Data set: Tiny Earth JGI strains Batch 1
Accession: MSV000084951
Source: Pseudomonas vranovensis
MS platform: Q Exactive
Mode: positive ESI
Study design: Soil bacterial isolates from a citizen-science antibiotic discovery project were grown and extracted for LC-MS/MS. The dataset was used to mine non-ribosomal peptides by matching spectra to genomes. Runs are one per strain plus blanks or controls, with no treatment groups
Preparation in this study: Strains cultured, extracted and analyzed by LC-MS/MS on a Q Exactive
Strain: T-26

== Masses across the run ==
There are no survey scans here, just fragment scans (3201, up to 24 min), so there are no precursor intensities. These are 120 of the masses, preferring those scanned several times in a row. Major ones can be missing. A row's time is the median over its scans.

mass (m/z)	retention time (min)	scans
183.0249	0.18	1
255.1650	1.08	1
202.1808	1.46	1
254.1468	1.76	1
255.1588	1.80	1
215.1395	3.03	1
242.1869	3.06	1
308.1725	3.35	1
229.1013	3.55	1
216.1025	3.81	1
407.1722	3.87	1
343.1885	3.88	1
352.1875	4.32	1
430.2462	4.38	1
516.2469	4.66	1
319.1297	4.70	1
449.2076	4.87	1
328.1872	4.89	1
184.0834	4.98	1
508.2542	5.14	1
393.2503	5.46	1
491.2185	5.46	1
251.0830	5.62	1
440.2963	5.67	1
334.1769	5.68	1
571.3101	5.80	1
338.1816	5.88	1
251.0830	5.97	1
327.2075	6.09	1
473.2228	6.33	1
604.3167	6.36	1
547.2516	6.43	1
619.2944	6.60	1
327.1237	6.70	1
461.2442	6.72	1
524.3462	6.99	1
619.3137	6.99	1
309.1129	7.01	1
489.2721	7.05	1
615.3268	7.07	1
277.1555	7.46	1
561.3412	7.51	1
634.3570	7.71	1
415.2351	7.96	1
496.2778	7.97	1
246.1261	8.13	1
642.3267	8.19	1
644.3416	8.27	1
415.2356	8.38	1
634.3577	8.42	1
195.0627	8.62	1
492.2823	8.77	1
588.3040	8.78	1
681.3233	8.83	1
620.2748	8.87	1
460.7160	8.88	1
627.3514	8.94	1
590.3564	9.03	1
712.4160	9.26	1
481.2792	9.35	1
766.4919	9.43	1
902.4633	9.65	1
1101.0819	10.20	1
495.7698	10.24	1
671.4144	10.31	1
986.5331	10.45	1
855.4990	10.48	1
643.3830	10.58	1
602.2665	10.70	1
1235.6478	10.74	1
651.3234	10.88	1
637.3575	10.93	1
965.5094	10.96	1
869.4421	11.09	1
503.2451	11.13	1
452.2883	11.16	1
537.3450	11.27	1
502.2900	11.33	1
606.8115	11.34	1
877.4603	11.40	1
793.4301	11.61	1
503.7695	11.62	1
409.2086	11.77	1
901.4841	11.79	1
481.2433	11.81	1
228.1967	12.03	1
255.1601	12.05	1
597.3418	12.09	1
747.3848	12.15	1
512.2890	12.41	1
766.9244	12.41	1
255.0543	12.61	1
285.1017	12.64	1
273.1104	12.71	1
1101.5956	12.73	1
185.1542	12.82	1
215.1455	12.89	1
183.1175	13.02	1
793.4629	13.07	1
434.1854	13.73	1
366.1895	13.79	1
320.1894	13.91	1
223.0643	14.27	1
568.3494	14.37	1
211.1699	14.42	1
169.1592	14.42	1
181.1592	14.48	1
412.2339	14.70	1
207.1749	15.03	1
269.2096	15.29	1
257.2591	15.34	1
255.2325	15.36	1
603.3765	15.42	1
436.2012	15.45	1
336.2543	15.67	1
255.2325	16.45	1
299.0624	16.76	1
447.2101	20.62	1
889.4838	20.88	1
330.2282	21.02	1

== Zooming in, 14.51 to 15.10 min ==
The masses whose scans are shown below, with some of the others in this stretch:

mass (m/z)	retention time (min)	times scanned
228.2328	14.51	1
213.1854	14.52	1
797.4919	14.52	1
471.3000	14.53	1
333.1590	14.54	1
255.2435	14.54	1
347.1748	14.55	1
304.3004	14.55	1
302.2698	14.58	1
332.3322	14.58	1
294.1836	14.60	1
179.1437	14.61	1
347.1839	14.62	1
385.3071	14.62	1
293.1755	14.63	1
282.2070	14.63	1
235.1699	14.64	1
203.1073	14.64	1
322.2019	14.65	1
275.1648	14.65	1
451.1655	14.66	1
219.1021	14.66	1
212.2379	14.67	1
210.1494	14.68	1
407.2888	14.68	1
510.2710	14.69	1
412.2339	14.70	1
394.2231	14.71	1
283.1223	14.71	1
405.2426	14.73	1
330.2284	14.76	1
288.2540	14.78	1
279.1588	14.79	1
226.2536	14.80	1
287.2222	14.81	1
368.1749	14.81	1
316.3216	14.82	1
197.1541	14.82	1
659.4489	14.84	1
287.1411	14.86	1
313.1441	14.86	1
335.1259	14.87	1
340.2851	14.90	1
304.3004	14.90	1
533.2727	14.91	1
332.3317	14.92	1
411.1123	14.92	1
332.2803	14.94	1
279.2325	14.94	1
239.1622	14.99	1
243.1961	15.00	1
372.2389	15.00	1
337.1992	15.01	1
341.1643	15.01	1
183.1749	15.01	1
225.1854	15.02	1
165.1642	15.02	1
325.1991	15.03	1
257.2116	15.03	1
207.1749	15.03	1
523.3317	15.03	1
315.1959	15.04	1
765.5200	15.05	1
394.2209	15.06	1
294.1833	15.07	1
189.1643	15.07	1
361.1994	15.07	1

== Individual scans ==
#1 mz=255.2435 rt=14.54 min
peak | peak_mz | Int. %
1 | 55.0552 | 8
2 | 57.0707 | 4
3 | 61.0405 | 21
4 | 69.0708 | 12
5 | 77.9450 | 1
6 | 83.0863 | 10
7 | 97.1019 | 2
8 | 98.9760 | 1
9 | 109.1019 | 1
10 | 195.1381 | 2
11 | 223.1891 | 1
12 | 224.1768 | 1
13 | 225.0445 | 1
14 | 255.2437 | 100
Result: Likely formula C15H30N2O ([M+H]+, ion C15H31N2O+). Confidence 0.85.
Structure candidates for C15H30N2O [M+H]+, most likely first:
0.11 NC(=O)NC1CCCCCCCCCCCCC1 (in silico)
0.05 O=C1NCCCCCCCCCCCCCCN1 (in silico)
0.03 1-oxa-2,3-diazacyclooctadec-2-ene, C1CCCCCCCN=NOCCCCCCC1
0.81 other

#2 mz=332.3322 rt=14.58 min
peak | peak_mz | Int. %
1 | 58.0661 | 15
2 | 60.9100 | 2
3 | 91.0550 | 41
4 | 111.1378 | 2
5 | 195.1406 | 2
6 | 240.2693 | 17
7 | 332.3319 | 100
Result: [M]+ of C23H42N: Benzyl-dimethyl-tetradecylammonium, CCCCCCCCCCCCCC[N+](C)(C)Cc1ccccc1, or an isomer much like it. Confidence 0.95.

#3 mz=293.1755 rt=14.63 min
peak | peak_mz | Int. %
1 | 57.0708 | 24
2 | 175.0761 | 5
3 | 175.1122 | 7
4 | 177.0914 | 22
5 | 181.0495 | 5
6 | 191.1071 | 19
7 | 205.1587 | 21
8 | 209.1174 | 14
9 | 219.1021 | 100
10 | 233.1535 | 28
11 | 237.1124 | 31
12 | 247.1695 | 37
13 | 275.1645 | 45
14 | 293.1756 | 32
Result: Assigned ions: 275.1645 C17H23O3+, 247.1695 C16H23O2+, 237.1124 C13H17O4+, 233.1535 C15H21O2+, 219.1021 C13H15O3+, 57.0708 C4H9+. Likely formula C17H24O4 ([M+H]+, ion C17H25O4+). Confidence 0.82.

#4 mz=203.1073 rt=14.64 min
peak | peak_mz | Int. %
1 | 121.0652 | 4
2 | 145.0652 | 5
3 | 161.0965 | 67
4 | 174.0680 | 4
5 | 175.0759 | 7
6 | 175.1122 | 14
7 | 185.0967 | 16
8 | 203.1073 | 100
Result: Fragments: 185.0967 C13H13O+, 175.1122 C12H15O+, 175.0759 C11H11O2+, 161.0965 C11H13O+, 145.0652 C10H9O+, 121.0652 C8H9O+. Ion formula C13H15O2+; adduct and structure open. Confidence 0.97.

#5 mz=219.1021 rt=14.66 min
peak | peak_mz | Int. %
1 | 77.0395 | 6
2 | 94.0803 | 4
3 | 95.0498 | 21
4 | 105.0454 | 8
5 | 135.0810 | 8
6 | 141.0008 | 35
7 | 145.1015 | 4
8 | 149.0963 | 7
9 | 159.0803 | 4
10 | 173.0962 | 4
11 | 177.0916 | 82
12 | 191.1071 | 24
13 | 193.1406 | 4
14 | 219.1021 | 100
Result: Fragment formulas: 191.1071 C12H15O2+, 177.0916 C11H13O2+, 95.0498 C6H7O+. Ion formula C13H15O3+; adduct and structure open. Confidence 1.00.
Structure candidates for C13H16O4 [M+H-H2O]+, most likely first:
0.08 CC12CCC(=O)C(CCC(=O)O)=C1CCC2=O
0.04 CC1(C)CC(=O)C2=C(C1)OC1OC(=O)CC21C
0.88 other

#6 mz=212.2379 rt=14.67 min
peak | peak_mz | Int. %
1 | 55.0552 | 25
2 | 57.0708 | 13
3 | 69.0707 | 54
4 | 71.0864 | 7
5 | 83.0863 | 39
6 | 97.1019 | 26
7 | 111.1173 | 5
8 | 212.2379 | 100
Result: Fragment formulas: 83.0863 C6H11+, 69.0707 C5H9+. Ion formula C14H30N+; adduct and structure open. Confidence 1.00.

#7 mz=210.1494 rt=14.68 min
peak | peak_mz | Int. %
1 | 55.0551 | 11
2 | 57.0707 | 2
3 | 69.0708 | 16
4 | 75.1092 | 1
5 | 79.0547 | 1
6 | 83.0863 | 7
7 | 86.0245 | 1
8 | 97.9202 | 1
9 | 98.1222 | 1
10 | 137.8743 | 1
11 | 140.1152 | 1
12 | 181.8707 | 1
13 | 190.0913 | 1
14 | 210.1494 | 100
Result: Assigned ions: 69.0708 C5H9+, 55.0551 C4H7+. Ion formula C12H20NO2+; adduct and structure open. Confidence 1.00.

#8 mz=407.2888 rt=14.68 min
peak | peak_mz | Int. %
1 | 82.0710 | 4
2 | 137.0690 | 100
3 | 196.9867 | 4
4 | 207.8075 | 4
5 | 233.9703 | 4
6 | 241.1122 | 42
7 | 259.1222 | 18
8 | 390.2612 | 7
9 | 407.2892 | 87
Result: Likely formula C21H40N2O4 ([M+Na]+, ion C21H40N2NaO4+). Another ion of the same compound would help confirm this. Confidence 0.84.

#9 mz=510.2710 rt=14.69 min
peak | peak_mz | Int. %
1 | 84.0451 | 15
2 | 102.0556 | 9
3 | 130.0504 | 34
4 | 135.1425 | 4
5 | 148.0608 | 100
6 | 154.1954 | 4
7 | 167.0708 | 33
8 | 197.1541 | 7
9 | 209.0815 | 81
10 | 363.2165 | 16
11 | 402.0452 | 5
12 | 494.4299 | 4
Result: Formula candidates: C26H40NO9+ 0.69. If C26H40NO9+: fragment formulas: 209.0815 C11H13O4+, 197.1541 C12H21O2+, 167.0708 C9H11O3+.

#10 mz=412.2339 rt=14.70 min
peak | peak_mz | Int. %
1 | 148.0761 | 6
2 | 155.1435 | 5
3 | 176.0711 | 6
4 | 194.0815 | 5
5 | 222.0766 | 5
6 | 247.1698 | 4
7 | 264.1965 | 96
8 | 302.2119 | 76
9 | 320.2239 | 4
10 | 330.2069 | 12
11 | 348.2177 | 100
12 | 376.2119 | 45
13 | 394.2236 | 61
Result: Assigned product ions: 394.2236 C21H32NO6+, 348.2177 C20H30NO4+, 302.2119 C19H28NO2+, 264.1965 C16H26NO2+. Ion formula C21H34NO7+; adduct and structure open. Confidence 0.99.

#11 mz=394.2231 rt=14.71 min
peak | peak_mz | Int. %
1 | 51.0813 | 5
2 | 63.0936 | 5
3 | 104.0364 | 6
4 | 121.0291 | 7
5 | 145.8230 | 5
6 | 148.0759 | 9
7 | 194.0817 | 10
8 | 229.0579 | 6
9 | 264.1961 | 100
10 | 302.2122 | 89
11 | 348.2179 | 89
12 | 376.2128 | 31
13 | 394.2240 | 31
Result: Fragments: 376.2128 C21H30NO5+, 348.2179 C20H30NO4+, 302.2122 C19H28NO2+, 264.1961 C16H26NO2+. Ion formula C21H32NO6+; adduct and structure open. Confidence 1.00.

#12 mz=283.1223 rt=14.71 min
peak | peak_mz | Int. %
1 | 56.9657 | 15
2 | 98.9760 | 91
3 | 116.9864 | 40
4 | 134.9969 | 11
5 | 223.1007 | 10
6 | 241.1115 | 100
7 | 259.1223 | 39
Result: Probably not a sample metabolite as such: calcium adduct ion, CaC13H23O4+. Confidence 0.76.

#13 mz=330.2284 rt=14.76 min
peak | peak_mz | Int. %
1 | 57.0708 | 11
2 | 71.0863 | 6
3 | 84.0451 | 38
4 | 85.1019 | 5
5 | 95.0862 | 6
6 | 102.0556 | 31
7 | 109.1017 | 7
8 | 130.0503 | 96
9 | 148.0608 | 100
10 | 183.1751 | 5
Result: Fragments: 148.0608 C5H10NO4+, 130.0503 C5H8NO3+. Neutral formula C17H31NO5 ([M+H]+); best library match glutamate dodecanoic acid, SMILES CCCCCCCCCCCC(=O)NC(CCC(=O)O)C(=O)O. Chain isomers are possible.

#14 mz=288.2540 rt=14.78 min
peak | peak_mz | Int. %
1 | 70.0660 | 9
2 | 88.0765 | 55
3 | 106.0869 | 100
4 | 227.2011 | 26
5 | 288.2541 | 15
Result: Fragments: 227.2011 C14H27O2+, 106.0869 C4H12NO2+, 88.0765 C4H10NO+. Lauryl diethanolamide, C16H33NO3, [M+H]+, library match (level 2). SMILES CCCCCCCCCCCC(=O)N(CCO)CCO Branching and double-bond position are not determined by this spectrum.

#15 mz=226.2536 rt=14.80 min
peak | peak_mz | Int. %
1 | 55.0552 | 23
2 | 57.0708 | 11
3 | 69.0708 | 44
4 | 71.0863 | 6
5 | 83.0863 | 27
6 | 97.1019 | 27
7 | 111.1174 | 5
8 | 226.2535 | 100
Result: Peaks explained: 97.1019 C7H13+, 83.0863 C6H11+, 71.0863 C5H11+, 69.0708 C5H9+, 57.0708 C4H9+, 55.0552 C4H7+. Ion formula C15H32N+; adduct and structure open. Confidence 1.00.

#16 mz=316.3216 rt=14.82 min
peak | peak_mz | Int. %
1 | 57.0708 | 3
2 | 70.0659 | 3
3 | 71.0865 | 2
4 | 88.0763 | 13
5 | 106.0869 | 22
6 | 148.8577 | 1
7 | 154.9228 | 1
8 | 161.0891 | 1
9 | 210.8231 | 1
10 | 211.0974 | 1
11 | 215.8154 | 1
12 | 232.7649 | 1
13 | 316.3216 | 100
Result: Fragments: 71.0865 C5H11+, 57.0708 C4H9+. Ion formula C19H42NO2+; adduct and structure open. Confidence 1.00.

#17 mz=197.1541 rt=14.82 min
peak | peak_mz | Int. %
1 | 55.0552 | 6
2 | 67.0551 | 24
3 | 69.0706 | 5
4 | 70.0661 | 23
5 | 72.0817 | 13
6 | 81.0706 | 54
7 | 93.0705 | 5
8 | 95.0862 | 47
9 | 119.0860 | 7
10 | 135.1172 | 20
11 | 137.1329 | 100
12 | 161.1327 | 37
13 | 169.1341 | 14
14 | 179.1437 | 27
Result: Assigned product ions: 137.1329 C10H17+, 81.0706 C6H9+. Precursor ion composition C12H21O2+; no structure assigned.

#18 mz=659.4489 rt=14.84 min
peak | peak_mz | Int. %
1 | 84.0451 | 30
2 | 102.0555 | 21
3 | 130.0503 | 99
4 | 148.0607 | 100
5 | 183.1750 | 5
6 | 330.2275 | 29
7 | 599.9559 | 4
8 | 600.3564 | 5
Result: Comes out with scan 13, and the two masses fit one molecule, C17H31NO5, as [M+H]+ there and [2M+H]+ here. Without that clue: By mass alone: 148.0607 C5H10NO4+, 130.0503 C5H8NO3+, 102.0555 C4H8NO2+, 84.0451 C4H6NO+.

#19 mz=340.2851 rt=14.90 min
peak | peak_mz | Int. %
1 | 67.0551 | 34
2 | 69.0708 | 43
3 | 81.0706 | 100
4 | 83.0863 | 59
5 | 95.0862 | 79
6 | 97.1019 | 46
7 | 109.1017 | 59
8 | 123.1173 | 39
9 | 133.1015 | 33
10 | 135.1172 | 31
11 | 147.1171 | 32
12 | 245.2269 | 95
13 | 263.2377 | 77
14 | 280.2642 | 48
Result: Ion formula C20H38NO3+; adduct and structure open. Confidence 1.00.

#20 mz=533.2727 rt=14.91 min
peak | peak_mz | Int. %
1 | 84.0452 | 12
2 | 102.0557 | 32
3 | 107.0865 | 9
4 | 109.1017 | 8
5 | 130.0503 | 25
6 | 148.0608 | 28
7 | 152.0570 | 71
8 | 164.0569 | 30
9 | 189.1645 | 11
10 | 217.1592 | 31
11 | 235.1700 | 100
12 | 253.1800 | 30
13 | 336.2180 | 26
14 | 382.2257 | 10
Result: By mass alone: 164.0569 C6H6N5O+, 148.0608 C5H10NO4+, 130.0503 C5H8NO3+, 102.0557 C4H8NO2+, 84.0452 C4H6NO+.

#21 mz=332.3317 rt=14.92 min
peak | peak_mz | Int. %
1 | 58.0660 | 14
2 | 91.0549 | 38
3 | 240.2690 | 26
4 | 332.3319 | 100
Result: Fragment formulas: 240.2690 C16H34N+, 91.0549 C7H7+, 58.0660 C3H8N+. [M]+ of C23H42N: Benzyl-dimethyl-tetradecylammonium, CCCCCCCCCCCCCC[N+](C)(C)Cc1ccccc1, or an isomer much like it. Confidence 0.96.

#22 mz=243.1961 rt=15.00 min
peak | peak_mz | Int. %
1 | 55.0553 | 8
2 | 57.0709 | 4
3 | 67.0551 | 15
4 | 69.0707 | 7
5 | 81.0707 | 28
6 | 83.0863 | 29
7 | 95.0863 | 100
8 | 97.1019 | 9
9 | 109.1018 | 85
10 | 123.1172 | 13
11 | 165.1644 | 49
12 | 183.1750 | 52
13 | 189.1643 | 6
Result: Fragment formulas: 183.1750 C12H23O+, 165.1644 C12H21+, 109.1018 C8H13+, 95.0863 C7H11+, 83.0863 C6H11+, 81.0707 C6H9+. Ion formula C14H27O3+; adduct and structure open. Confidence 1.00.
Structure candidates for C14H26O3 [M+H]+, most likely first:
0.15 [(Z)-12-hydroxydodec-9-enyl] acetate, CC(=O)OCCCCCCCCC=CCCO
0.85 other

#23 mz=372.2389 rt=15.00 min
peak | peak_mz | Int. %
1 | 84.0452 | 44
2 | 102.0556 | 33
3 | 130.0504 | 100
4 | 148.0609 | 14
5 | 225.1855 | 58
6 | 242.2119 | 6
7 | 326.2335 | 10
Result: Fragments: 225.1855 C14H25O2+, 130.0504 C5H8NO3+, 84.0452 C4H6NO+. Likely formula C19H33NO6 ([M+H]+, ion C19H34NO6+). Confidence 0.99. Class: Carboxylic acids and derivatives.
Structure candidates for C19H33NO6 [M+H]+, most likely first:
0.11 CCCCCCCCCCCC(=O)CC(=O)NC(CCC(=O)O)C(=O)O (in silico)
0.04 CCCCCCCCCCCCC(=O)C(=O)NC(CCC(=O)O)C(=O)O (in silico)
0.85 other

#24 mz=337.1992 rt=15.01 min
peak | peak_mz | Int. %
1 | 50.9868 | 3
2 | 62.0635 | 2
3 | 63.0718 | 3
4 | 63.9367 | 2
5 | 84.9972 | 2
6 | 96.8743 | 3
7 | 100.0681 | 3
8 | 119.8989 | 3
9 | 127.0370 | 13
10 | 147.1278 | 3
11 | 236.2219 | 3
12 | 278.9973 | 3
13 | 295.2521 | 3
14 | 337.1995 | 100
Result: Tentative composition C17H30NaO5+. Another ion of the same compound would help confirm this.

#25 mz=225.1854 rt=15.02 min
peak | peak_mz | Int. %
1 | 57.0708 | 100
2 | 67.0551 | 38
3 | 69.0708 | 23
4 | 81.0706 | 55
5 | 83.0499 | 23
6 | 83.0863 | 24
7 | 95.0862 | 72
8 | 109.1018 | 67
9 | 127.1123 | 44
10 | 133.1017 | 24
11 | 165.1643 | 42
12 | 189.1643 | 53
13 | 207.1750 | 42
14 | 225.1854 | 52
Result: Ion formula C14H25O2+; adduct and structure open. Confidence 1.00.

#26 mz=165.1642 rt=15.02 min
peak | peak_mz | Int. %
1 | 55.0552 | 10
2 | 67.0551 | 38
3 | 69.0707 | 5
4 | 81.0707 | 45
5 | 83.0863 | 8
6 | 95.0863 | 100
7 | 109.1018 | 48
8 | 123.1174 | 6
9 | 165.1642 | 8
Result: Assigned product ions: 109.1018 C8H13+, 95.0863 C7H11+, 81.0707 C6H9+. Ion formula C12H21+; adduct and structure open. Confidence 1.00.
Structure candidates for C12H22O [M+H-H2O]+, most likely first:
0.06 Geosmin, CC1CCCC2(C)CCCCC12O
0.06 dodeca-3,5-dien-2-ol, CCCCCCC=CC=CC(C)O
0.03 CCC=CC=CC(O)CCCCC (in silico)
0.85 other

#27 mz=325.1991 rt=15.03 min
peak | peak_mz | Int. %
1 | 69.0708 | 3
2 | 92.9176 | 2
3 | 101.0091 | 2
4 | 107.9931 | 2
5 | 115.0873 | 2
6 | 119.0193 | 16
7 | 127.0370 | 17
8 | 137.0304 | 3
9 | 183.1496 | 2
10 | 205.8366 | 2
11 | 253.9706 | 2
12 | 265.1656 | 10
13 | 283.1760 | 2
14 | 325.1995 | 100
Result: Ion formula C16H30NaO5+; adduct and structure open. Another ion of the same compound would help confirm this.

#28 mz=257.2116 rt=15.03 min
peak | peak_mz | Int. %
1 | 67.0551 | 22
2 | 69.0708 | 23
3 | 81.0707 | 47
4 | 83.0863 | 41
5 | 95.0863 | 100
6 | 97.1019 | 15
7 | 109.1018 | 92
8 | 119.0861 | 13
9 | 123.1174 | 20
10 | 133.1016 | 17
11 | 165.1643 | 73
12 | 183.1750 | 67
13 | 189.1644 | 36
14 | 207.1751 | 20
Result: Fragments: 183.1750 C12H23O+, 165.1643 C12H21+, 109.1018 C8H13+, 95.0863 C7H11+. Ion formula C15H29O3+; adduct and structure open. Confidence 1.00.

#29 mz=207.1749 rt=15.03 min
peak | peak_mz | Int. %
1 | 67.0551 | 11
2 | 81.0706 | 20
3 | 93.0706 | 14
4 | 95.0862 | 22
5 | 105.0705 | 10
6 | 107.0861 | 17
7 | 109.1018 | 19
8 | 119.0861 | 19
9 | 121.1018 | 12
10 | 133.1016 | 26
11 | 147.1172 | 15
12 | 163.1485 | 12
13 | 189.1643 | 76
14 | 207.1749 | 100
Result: Fragments: 189.1643 C14H21+, 133.1016 C10H13+, 119.0861 C9H11+, 109.1018 C8H13+, 95.0862 C7H11+, 81.0706 C6H9+. Ion formula C14H23O+; adduct and structure open. Confidence 1.00.

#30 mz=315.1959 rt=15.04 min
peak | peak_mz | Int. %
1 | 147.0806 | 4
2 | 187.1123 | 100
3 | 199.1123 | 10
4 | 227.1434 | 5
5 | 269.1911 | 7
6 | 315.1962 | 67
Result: Assigned product ions: 269.1911 C19H25O+, 227.1434 C16H19O+, 199.1123 C14H15O+, 187.1123 C13H15O+. Level 2: 1,4a-dimethyl-9-oxo-7-propan-2-yl-3,4,10,10a-tetrahydro-2H-phenanthrene-1-carboxylic acid | C20H26O3 | [M+H]+ | CC1(C(=O)O)CCCC2(C)c3ccc(C(C)C)cc3C(=O)CC12

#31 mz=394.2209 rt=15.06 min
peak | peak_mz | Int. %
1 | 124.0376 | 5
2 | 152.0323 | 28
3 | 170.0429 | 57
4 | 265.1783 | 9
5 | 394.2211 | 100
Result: Elutes with scan 23, and together they fit one molecule, C19H33NO6, as [M+H]+ there and [M+Na]+ here. So this ion is probably C19H33NNaO6+.

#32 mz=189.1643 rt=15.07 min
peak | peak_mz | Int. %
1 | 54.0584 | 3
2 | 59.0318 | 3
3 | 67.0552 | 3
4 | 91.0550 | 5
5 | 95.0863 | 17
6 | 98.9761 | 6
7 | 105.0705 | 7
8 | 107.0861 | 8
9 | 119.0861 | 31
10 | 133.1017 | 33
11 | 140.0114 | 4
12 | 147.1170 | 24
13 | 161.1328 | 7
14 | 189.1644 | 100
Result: Peaks explained: 161.1328 C12H17+, 147.1170 C11H15+, 133.1017 C10H13+, 119.0861 C9H11+, 107.0861 C8H11+, 95.0863 C7H11+. Ion formula C14H21+; adduct and structure open. Confidence 1.00.

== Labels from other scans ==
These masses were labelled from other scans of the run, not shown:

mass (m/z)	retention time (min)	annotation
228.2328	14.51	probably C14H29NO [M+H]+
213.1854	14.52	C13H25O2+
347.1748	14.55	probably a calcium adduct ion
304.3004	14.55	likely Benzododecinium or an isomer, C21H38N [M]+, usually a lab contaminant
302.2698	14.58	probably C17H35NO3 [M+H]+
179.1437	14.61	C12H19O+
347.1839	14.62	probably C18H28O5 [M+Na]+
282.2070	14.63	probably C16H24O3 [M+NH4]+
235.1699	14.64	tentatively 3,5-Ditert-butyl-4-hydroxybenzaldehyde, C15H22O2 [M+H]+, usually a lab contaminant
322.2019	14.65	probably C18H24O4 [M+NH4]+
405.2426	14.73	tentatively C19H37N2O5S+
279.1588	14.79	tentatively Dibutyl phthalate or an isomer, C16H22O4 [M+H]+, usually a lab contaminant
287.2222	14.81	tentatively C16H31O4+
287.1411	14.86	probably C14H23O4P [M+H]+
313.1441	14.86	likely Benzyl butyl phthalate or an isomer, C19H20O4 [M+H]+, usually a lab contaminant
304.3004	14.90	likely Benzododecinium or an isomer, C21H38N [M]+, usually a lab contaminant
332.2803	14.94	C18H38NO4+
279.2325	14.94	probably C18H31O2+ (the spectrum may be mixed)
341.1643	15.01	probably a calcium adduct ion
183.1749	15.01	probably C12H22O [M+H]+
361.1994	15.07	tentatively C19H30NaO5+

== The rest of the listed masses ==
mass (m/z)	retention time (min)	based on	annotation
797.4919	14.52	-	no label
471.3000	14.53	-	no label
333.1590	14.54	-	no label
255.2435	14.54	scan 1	probably C15H30N2O [M+H]+
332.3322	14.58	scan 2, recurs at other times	Benzyl-dimethyl-tetradecylammonium or an isomer, C23H42N [M]+, usually a lab contaminant (perhaps background, or a peak's tail)
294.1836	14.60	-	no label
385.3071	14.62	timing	probably [M+H]+ of the molecule that gives 407.2888 (C21H40N2O4)
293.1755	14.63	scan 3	probably C17H24O4 [M+H]+
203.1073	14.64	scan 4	C13H15O2+
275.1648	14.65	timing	probably [M+H-H2O]+ of the molecule that gives 293.1755 (C17H24O4)
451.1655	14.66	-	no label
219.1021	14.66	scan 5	C13H15O3+
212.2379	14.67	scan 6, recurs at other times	C14H30N+ (perhaps background, or a peak's tail)
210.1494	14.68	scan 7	C12H20NO2+
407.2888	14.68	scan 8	probably C21H40N2O4 [M+Na]+
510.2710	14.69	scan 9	no label
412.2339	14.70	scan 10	C21H34NO7+
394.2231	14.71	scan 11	C21H32NO6+
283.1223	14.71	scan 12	probably a calcium adduct ion
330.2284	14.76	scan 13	putatively glutamate dodecanoic acid or an isomer, C17H31NO5 [M+H]+
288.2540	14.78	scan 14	putatively Lauryl diethanolamide or an isomer, C16H33NO3 [M+H]+, usually a lab contaminant
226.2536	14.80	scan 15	C15H32N+
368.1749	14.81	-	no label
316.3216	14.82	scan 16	C19H42NO2+
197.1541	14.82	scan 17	C12H21O2+
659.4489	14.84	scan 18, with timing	probably [2M+H]+ of the molecule that gives 330.2284 (putatively glutamate dodecanoic acid or an isomer)
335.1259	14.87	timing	probably [M+Na]+ of the molecule that gives 313.1441 (likely Benzyl butyl phthalate or an isomer), usually a lab contaminant
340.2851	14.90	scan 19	C20H38NO3+
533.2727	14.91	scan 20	no label
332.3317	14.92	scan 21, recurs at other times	Benzyl-dimethyl-tetradecylammonium or an isomer, C23H42N [M]+, usually a lab contaminant (perhaps background, or a peak's tail)
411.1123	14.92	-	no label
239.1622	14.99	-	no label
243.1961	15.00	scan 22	C14H27O3+
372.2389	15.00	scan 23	probably C19H33NO6 [M+H]+
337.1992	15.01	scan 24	tentatively C17H30NaO5+
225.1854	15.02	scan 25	C14H25O2+
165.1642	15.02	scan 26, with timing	probably [M+H-H2O]+ of the molecule that gives 183.1749 (C12H22O)
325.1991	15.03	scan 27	probably C16H30NaO5+
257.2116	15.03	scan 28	C15H29O3+
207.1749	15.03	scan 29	C14H23O+
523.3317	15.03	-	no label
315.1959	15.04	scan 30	putatively 1,4a-dimethyl-9-oxo-7-propan-2-yl-3,4,10,10a-tetrahydro-2H-phenanthrene-1-carboxylic acid, C20H26O3 [M+H]+
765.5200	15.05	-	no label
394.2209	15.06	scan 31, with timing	probably [M+Na]+ of the molecule that gives 372.2389 (C19H33NO6)
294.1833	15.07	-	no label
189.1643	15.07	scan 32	C14H21+

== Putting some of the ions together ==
- At 14.63 min, 2 masses probably come from one molecule, C17H24O4: 293.1755 [M+H]+ and 275.1648 [M+H-H2O]+.
- At 14.68 min, 2 masses probably come from one molecule, C21H40N2O4: 407.2888 [M+Na]+ and 385.3071 [M+H]+.
- At 14.76 min, 2 masses probably come from one molecule, putatively glutamate dodecanoic acid or an isomer (C17H31NO5): 330.2284 [M+H]+ and 659.4489 [2M+H]+.
- At 14.86 min, 2 masses probably come from one molecule, likely Benzyl butyl phthalate or an isomer (C19H20O4), usually a lab contaminant: 313.1441 [M+H]+ and 335.1259 [M+Na]+.
- At 15.00 min, 2 masses probably come from one molecule, C19H33NO6: 372.2389 [M+H]+ and 394.2209 [M+Na]+.
- At 15.01 min, 2 masses probably come from one molecule, C12H22O: 183.1749 [M+H]+ and 165.1642 [M+H-H2O]+.